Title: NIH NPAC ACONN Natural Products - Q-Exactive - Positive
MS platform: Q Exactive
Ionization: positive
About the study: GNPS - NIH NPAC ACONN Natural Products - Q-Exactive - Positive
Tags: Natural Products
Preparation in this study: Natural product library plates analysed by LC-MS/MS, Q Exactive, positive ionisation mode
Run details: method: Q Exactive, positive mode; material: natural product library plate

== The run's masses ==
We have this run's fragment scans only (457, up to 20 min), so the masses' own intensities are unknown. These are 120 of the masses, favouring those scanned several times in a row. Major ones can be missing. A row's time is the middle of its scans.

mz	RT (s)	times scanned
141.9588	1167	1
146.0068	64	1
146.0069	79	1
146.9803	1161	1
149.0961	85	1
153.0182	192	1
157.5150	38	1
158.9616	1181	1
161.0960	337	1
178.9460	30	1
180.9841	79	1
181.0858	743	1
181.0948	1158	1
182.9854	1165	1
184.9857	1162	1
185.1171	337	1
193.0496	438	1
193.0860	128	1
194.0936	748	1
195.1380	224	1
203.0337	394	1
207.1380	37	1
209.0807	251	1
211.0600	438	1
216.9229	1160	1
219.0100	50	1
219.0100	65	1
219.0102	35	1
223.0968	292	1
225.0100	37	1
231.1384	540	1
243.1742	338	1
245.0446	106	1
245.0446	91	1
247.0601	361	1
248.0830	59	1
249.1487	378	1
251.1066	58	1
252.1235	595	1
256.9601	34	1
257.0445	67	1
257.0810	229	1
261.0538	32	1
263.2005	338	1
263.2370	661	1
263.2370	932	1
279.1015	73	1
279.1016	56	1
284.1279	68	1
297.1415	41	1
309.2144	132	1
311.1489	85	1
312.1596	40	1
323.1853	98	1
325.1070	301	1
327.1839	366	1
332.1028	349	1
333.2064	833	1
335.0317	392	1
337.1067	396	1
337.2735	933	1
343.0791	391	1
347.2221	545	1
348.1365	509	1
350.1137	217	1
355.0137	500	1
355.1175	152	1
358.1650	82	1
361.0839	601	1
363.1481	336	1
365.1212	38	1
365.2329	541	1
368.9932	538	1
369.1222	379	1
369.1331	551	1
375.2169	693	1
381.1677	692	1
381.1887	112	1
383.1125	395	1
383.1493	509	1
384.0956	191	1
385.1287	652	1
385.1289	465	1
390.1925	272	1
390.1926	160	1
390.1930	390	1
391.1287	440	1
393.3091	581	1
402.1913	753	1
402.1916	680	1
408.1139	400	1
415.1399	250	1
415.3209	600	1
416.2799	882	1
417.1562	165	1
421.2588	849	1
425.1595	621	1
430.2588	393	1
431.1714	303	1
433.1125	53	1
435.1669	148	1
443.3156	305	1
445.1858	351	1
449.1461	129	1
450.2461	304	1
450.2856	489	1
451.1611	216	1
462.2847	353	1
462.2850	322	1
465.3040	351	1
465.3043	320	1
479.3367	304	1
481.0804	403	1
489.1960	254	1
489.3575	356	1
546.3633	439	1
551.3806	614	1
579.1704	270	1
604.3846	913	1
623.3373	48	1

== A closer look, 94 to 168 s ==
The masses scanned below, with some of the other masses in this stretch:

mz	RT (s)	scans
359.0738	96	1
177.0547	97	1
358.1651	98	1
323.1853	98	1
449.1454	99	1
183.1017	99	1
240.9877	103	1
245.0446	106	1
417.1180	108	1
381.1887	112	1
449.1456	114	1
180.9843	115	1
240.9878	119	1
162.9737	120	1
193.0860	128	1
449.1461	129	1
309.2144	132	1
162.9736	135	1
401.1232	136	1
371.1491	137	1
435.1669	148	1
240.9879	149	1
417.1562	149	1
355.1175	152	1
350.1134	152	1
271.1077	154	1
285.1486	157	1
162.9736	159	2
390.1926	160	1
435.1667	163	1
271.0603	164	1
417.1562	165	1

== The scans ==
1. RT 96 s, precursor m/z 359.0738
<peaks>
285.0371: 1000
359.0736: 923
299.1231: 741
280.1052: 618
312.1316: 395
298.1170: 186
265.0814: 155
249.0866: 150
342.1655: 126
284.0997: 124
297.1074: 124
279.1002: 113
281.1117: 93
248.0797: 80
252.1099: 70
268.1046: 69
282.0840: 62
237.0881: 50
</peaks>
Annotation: Tentative composition C16H16NaO8+.

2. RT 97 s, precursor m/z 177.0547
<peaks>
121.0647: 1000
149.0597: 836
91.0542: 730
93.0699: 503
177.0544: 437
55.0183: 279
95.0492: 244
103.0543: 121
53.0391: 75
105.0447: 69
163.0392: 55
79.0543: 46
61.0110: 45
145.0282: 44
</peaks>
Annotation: The ion is C10H9O3+. Class: Benzofurans.
Fragment ions: 53.0391 = C4H5+; 55.0183 = C3H3O+; 79.0543 = C6H7+; 91.0542 = C7H7+; 93.0699 = C7H9+; 95.0492 = C6H7O+; 103.0543 = C8H7+; 121.0647 = C8H9O+; 145.0282 = C9H5O2+; 149.0597 = C9H9O2+; 163.0392 = C9H7O3+; 177.0544 = precursor

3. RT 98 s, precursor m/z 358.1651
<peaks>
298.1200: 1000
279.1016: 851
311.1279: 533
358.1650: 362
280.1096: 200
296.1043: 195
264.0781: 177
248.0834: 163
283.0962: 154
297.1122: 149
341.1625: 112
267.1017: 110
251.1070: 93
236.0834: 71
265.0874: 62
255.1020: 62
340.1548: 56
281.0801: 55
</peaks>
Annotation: The ion is C20H24NO5+. Class: Aporphines.
Fragment ions: 248.0834 = C17H12O2+•; 251.1070 = C17H15O2+; 255.1020 = C16H15O3+; 264.0781 = C17H12O3+•; 267.1017 = C17H15O3+; 279.1016 = C18H15O3+; 280.1096 = C18H16O3+•; 281.0801 = C17H13O4+; 283.0962 = C17H15O4+; 296.1043 = C18H16O4+•; 297.1122 = C18H17O4+; 298.1200 = C18H18O4+•; 311.1279 = C19H19O4+; 340.1548 = C20H22NO4+; 341.1625 = C20H23NO4+•; 358.1650 = precursor

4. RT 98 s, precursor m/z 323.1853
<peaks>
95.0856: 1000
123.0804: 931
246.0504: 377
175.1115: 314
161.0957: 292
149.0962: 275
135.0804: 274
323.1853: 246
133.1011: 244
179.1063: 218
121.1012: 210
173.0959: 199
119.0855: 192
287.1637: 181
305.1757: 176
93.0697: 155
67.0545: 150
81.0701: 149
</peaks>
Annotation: C18H27O5+; most likely C18H26O5 as [M+H]+. No structure assigned.
Fragment ions: 67.0545 = C5H7+; 81.0701 = C6H9+; 93.0697 = C7H9+; 95.0856 = C7H11+; 119.0855 = C9H11+; 121.1012 = C9H13+; 123.0804 = C8H11O+; 133.1011 = C10H13+; 135.0804 = C9H11O+; 149.0962 = C10H13O+; 161.0957 = C11H13O+; 173.0959 = C12H13O+; 175.1115 = C12H15O+; 179.1063 = C11H15O2+; 287.1637 = C18H23O3+; 305.1757 = C18H25O4+; 323.1853 = precursor
Ranked candidates for C18H26O5 [M+H]+: CC(=CC(=O)O)C=C(C)CC(C)C=CCCC1OC(=O)C1CO, p=10%; miliusane III, CC(C)=CCCC(C)=CC1OC(=O)CC12CC(O)C(O)CC2=O, p=3%; not listed, p=87%

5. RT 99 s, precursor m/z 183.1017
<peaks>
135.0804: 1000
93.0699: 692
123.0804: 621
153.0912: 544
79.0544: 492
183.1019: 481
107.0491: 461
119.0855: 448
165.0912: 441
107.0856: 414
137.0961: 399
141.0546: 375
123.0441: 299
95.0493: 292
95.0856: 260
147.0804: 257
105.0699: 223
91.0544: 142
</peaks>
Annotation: C10H15O3+; most likely C10H14O3 as [M+H]+. No structure assigned.
Fragment ions: 79.0544 = C6H7+; 91.0544 = C7H7+; 93.0699 = C7H9+; 95.0493 = C6H7O+; 95.0856 = C7H11+; 105.0699 = C8H9+; 107.0491 = C7H7O+; 107.0856 = C8H11+; 119.0855 = C9H11+; 123.0441 = C7H7O2+; 123.0804 = C8H11O+; 135.0804 = C9H11O+; 137.0961 = C9H13O+; 141.0546 = C7H9O3+; 147.0804 = C10H11O+; 153.0912 = C9H13O2+; 165.0912 = C10H13O2+; 183.1019 = precursor

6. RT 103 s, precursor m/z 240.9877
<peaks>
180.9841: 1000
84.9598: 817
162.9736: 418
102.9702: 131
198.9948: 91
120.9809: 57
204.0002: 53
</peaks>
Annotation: Reads as inorganic or metal-containing ion. A better scan would help confirm this.

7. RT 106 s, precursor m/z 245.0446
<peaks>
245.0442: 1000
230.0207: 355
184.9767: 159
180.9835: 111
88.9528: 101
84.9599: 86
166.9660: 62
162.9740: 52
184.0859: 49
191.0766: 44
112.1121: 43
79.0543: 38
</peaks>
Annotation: No annotation.

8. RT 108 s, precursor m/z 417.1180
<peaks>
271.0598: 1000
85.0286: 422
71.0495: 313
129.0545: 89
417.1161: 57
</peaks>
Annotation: The ion is C21H21O9+.
Fragment ions: 71.0495 = C4H7O+; 85.0286 = C4H5O2+; 129.0545 = C6H9O3+; 271.0598 = C15H11O5+; 417.1161 = precursor

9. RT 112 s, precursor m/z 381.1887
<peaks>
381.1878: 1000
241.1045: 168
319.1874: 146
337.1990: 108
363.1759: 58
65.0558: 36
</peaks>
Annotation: C18H30NaO7+; most likely C18H30O7 as [M+Na]+. No structure assigned.
Fragment ions: 241.1045 = C10H18NaO5+; 319.1874 = C17H28NaO4+; 337.1990 = C17H30NaO5+; 381.1878 = precursor
Ranked candidates for C18H30O7 [M+Na]+: CC(=CC(=O)O)C=C(C)CC(C)(O)CCCCC(O)C(CO)C(=O)O, p=40%; CC(=CC(=O)O)C1OC1(C)CC(C)CCCCC(O)C(CO)C(=O)O, p=8%; CC(=CC(=O)O)C=C(C)CC(CO)CCCCC(O)C(CO)C(=O)O, p=3%; not listed, p=49%

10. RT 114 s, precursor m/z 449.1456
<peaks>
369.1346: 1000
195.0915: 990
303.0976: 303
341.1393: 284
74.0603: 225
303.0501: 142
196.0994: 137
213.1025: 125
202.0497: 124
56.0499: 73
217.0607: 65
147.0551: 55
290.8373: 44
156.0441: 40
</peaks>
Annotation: C23H21N4O6+; most likely C23H20N4O6 as [M+H]+. No structure assigned.
Fragment ions: 56.0499 = C3H6N+; 74.0603 = C3H8NO+; 147.0551 = C8H7N2O+; 156.0441 = C10H6NO+; 195.0915 = C13H11N2+; 196.0994 = C13H12N2+•; 202.0497 = C11H8NO3+; 213.1025 = C13H13N2O+; 217.0607 = C11H9N2O3+; 303.0976 = C15H15N2O5+

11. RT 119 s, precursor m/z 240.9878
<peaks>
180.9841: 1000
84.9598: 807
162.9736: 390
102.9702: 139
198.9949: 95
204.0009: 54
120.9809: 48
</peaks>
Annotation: Tentative composition C7H7FN2NaOS2+. A better scan would help confirm this.
Fragment ions: 180.9841 = C5H3FN2NaOS+

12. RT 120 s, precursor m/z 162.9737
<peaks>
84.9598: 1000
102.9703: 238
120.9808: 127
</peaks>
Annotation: Reads as inorganic or metal-containing ion.

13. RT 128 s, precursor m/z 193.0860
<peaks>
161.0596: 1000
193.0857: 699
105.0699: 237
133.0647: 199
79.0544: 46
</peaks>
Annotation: The ion is C11H13O3+. Class: Phenols.
Fragment ions: 79.0544 = C6H7+; 105.0699 = C8H9+; 133.0647 = C9H9O+; 161.0596 = C10H9O2+; 193.0857 = precursor

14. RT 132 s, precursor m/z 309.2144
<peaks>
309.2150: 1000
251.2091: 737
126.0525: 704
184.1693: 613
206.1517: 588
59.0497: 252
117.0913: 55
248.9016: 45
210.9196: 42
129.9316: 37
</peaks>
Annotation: [M+Na]+ of C15H30N2O3, probably carboxymethyl-dimethyl-[3-(octanoylamino)propyl]azanium, CCCCCCCC(=O)NCCC[N+](C)(C)CC(=O)[O-]. Class: Carboxylic acids and derivatives.
Fragment ions: 59.0497 = C3H7O+; 117.0913 = C6H13O2+; 126.0525 = C4H9NNaO2+; 184.1693 = C11H22NO+ (piece *CCCNC(=O)CCCCCCC); 206.1517 = C11H21NNaO+; 251.2091 = C13H28N2NaO+ (piece *[N+](C)(C)CCCNC(=O)CCCCCCC); 309.2150 = precursor
Ranked candidates for C15H30N2O3 [M+Na]+: carboxymethyl-dimethyl-[3-(octanoylamino)propyl]azanium, CCCCCCCC(=O)NCCC[N+](C)(C)CC(=O)[O-], p=70%; not listed, p=30%

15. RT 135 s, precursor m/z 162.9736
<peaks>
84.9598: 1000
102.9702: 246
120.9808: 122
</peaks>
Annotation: Reads as inorganic or metal-containing ion.

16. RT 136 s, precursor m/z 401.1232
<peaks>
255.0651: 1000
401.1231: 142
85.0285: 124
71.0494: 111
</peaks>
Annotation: C21H21O8+; most likely C21H20O8 as [M+H]+. No structure assigned.
Fragment ions: 71.0494 = C4H7O+; 85.0285 = C4H5O2+; 255.0651 = C15H11O4+; 401.1231 = precursor
Ranked candidates for C21H20O8 [M+H]+: CC1OC(Oc2cc(O)cc3oc(-c4ccccc4)cc(=O)c23)C(O)C(O)C1O, p=11%; not listed, p=89%

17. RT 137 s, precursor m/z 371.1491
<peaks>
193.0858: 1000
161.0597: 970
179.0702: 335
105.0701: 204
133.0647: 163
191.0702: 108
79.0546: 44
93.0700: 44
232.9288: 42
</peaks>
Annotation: Tentative composition C21H23O6+.
Fragment ions: 79.0546 = C6H7+; 93.0700 = C7H9+; 105.0701 = C8H9+; 133.0647 = C9H9O+; 161.0597 = C10H9O2+; 179.0702 = C10H11O3+; 191.0702 = C11H11O3+; 193.0858 = C11H13O3+

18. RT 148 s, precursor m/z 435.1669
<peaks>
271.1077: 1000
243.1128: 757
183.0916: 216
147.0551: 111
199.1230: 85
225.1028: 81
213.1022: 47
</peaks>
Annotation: Level 3: C23H22N4O5 | [M+H]+ | Tryptoquivaline Q or isomer | CC1(C)NC2N(C1=O)c1ccccc1C2(O)CC(C(=O)O)n1cnc2ccccc2c1=O. Belongs to Organoheterocyclic compounds / Diazanaphthalenes.
Fragment ions: 147.0551 = C8H7N2O+; 183.0916 = C12H11N2+; 199.1230 = C13H15N2+; 213.1022 = C13H13N2O+; 225.1028 = C14H13N2O+; 243.1128 = C14H15N2O2+; 271.1077 = C15H15N2O3+

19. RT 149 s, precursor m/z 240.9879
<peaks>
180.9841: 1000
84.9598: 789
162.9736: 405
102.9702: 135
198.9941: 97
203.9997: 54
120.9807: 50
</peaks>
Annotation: Reads as inorganic or metal-containing ion.

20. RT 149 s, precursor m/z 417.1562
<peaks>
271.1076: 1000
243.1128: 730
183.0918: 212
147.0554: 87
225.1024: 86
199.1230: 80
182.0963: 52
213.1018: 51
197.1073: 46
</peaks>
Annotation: Comes out with scan 18, and the two masses fit one molecule, C23H22N4O5, as [M+H]+ there and [M+H-H2O]+ here. So this ion is probably C23H21N4O4+.
Fragment ions: 147.0554 = C8H7N2O+; 182.0963 = C13H12N+; 183.0918 = C12H11N2+; 197.1073 = C13H13N2+; 199.1230 = C13H15N2+; 213.1018 = C13H13N2O+; 225.1024 = C14H13N2O+; 243.1128 = C14H15N2O2+; 271.1076 = C15H15N2O3+

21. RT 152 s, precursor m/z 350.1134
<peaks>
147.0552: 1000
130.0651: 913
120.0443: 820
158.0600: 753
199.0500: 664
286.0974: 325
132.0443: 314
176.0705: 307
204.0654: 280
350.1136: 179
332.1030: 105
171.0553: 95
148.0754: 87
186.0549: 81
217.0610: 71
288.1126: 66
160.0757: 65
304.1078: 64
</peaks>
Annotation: C19H16N3O4+; most likely C19H15N3O4 as [M+H]+. No structure assigned.
Fragment ions: 120.0443 = C7H6NO+; 130.0651 = C9H8N+; 132.0443 = C8H6NO+; 147.0552 = C8H7N2O+; 148.0754 = C9H10NO+; 158.0600 = C10H8NO+; 160.0757 = C10H10NO+; 171.0553 = C10H7N2O+; 176.0705 = C10H10NO2+; 186.0549 = C11H8NO2+; 199.0500 = C11H7N2O2+; 204.0654 = C11H10NO3+; 217.0610 = C11H9N2O3+; 286.0974 = C18H12N3O+; 288.1126 = C18H14N3O+; 304.1078 = C18H14N3O2+; 332.1030 = C19H14N3O3+; 350.1136 = precursor

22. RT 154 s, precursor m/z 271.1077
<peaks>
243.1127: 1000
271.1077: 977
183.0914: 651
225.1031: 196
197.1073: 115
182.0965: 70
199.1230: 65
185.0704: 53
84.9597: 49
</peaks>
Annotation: C15H15N2O3+; most likely C15H14N2O3 as [M+H]+. No structure assigned.
Fragment ions: 182.0965 = C13H12N+; 183.0914 = C12H11N2+; 185.0704 = C11H9N2O+; 197.1073 = C13H13N2+; 199.1230 = C13H15N2+; 225.1031 = C14H13N2O+; 243.1127 = C14H15N2O2+; 271.1077 = precursor

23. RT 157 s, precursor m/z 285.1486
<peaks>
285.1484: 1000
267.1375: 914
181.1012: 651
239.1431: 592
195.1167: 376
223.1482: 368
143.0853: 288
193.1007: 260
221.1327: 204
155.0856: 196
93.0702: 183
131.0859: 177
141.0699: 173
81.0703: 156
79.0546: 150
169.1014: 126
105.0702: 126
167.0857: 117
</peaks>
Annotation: The ion is C18H21O3+.
Fragment ions: 79.0546 = C6H7+; 81.0703 = C6H9+; 93.0702 = C7H9+; 105.0702 = C8H9+; 131.0859 = C10H11+; 141.0699 = C11H9+; 143.0853 = C11H11+; 155.0856 = C12H11+; 167.0857 = C13H11+; 169.1014 = C13H13+; 181.1012 = C14H13+; 193.1007 = C15H13+; 195.1167 = C15H15+; 221.1327 = C17H17+; 223.1482 = C17H19+; 239.1431 = C17H19O+; 267.1375 = C18H19O2+; 285.1484 = precursor

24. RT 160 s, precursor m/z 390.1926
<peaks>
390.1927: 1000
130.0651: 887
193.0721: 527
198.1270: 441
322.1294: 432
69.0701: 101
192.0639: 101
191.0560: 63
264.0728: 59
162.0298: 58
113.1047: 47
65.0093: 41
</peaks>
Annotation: C22H24N5O2+; most likely C22H23N5O2 as [M+H]+. No structure assigned.
Fragment ions: 69.0701 = C5H9+; 130.0651 = C9H8N+; 162.0298 = C7H4N3O2+; 191.0560 = C8H7N4O2+; 192.0639 = C8H8N4O2+•; 193.0721 = C8H9N4O2+; 198.1270 = C14H16N+; 322.1294 = C17H16N5O2+; 390.1927 = precursor
Ranked candidates for C22H23N5O2 [M+H]+: Roquefortine C, C=CC(C)(C)C12CC3C(O)=NC(=Cc4cnc[nH]4)C(=O)N3C1Nc1ccccc12, p=35%; CC(C)=CCn1cc(CC2NC(=O)C(=Cc3cnc[nH]3)NC2=O)c2ccccc21, p=10%; not listed, p=55%

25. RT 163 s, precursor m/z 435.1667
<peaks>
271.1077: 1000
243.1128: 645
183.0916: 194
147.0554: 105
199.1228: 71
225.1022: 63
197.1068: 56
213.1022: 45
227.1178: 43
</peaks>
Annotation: Tryptoquivaline Q, C23H22N4O5, [M+H]+, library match (level 2). SMILES CC1(C)NC2N(C1=O)c1ccccc1C2(O)CC(C(=O)O)n1cnc2ccccc2c1=O. Class: Diazanaphthalenes.
Fragment ions: 147.0554 = C8H7N2O+ (piece *n1cnc2ccccc2c1=O); 183.0916 = C12H11N2+; 197.1068 = C13H13N2+; 199.1228 = C13H15N2+; 213.1022 = C13H13N2O+; 225.1022 = C14H13N2O+; 227.1178 = C14H15N2O+; 243.1128 = C14H15N2O2+; 271.1077 = C15H15N2O3+

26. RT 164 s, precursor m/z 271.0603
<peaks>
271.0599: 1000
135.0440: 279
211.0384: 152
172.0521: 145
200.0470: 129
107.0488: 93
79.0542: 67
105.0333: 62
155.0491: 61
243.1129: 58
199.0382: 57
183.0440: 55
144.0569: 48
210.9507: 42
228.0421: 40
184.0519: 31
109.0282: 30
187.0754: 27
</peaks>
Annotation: The ion is C15H11O5+.
Fragment ions: 105.0333 = C7H5O+; 107.0488 = C7H7O+; 109.0282 = C6H5O2+; 135.0440 = C8H7O2+; 144.0569 = C10H8O+•; 155.0491 = C11H7O+; 172.0521 = C11H8O2+•; 183.0440 = C12H7O2+; 184.0519 = C12H8O2+•; 187.0754 = C12H11O2+; 199.0382 = C12H7O3+; 200.0470 = C12H8O3+•; 211.0384 = C13H7O3+; 228.0421 = C13H8O4+•; 271.0599 = precursor

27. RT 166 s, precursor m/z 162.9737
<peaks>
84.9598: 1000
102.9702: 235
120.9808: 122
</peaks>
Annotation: Reads as inorganic or metal-containing ion.

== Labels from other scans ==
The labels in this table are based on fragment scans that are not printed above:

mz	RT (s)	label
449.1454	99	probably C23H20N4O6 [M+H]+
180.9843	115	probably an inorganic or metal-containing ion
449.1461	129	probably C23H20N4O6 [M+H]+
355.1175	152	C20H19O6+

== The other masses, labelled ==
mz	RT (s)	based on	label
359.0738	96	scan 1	tentatively C16H16NaO8+
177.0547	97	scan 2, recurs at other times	C10H9O3+ (perhaps background, or a peak's tail)
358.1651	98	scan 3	C20H24NO5+
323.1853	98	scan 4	probably C18H26O5 [M+H]+
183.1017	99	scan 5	probably C10H14O3 [M+H]+
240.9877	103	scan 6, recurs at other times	probably an inorganic or metal-containing ion (perhaps background, or a peak's tail)
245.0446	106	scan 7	unknown
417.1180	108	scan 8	C21H21O9+
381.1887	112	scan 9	probably C18H30O7 [M+Na]+
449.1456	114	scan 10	probably C23H20N4O6 [M+H]+
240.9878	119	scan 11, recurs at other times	tentatively C7H7FN2NaOS2+ (perhaps background, or a peak's tail)
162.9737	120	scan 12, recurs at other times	probably an inorganic or metal-containing ion (perhaps background, or a peak's tail)
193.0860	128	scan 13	C11H13O3+
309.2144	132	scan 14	likely carboxymethyl-dimethyl-[3-(octanoylamino)propyl]azanium, C15H30N2O3 [M+Na]+, usually a lab contaminant
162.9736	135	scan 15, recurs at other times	probably an inorganic or metal-containing ion (perhaps background, or a peak's tail)
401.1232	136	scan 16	probably C21H20O8 [M+H]+
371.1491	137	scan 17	tentatively C21H23O6+
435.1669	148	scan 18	tentatively Tryptoquivaline Q or an isomer, C23H22N4O5 [M+H]+
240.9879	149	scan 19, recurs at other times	probably an inorganic or metal-containing ion (perhaps background, or a peak's tail)
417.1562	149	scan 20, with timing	probably [M+H-H2O]+ of the molecule that gives 435.1669 (tentatively Tryptoquivaline Q or an isomer)
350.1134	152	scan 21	probably C19H15N3O4 [M+H]+
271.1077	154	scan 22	probably C15H14N2O3 [M+H]+
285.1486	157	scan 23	C18H21O3+
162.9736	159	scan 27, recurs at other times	probably an inorganic or metal-containing ion (perhaps background, or a peak's tail)
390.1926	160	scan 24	probably C22H23N5O2 [M+H]+
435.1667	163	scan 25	putatively Tryptoquivaline Q, C23H22N4O5 [M+H]+
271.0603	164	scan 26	C15H11O5+
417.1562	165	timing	probably [M+H-H2O]+ of the molecule that gives 435.1667 (putatively Tryptoquivaline Q)

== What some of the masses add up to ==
- At 148 s, 2 masses probably come from one molecule, tentatively Tryptoquivaline Q or an isomer (C23H22N4O5): 435.1669 [M+H]+ and 417.1562 [M+H-H2O]+.
- At 163 s, 2 masses probably come from one molecule, putatively Tryptoquivaline Q (C23H22N4O5): 435.1667 [M+H]+ and 417.1562 [M+H-H2O]+.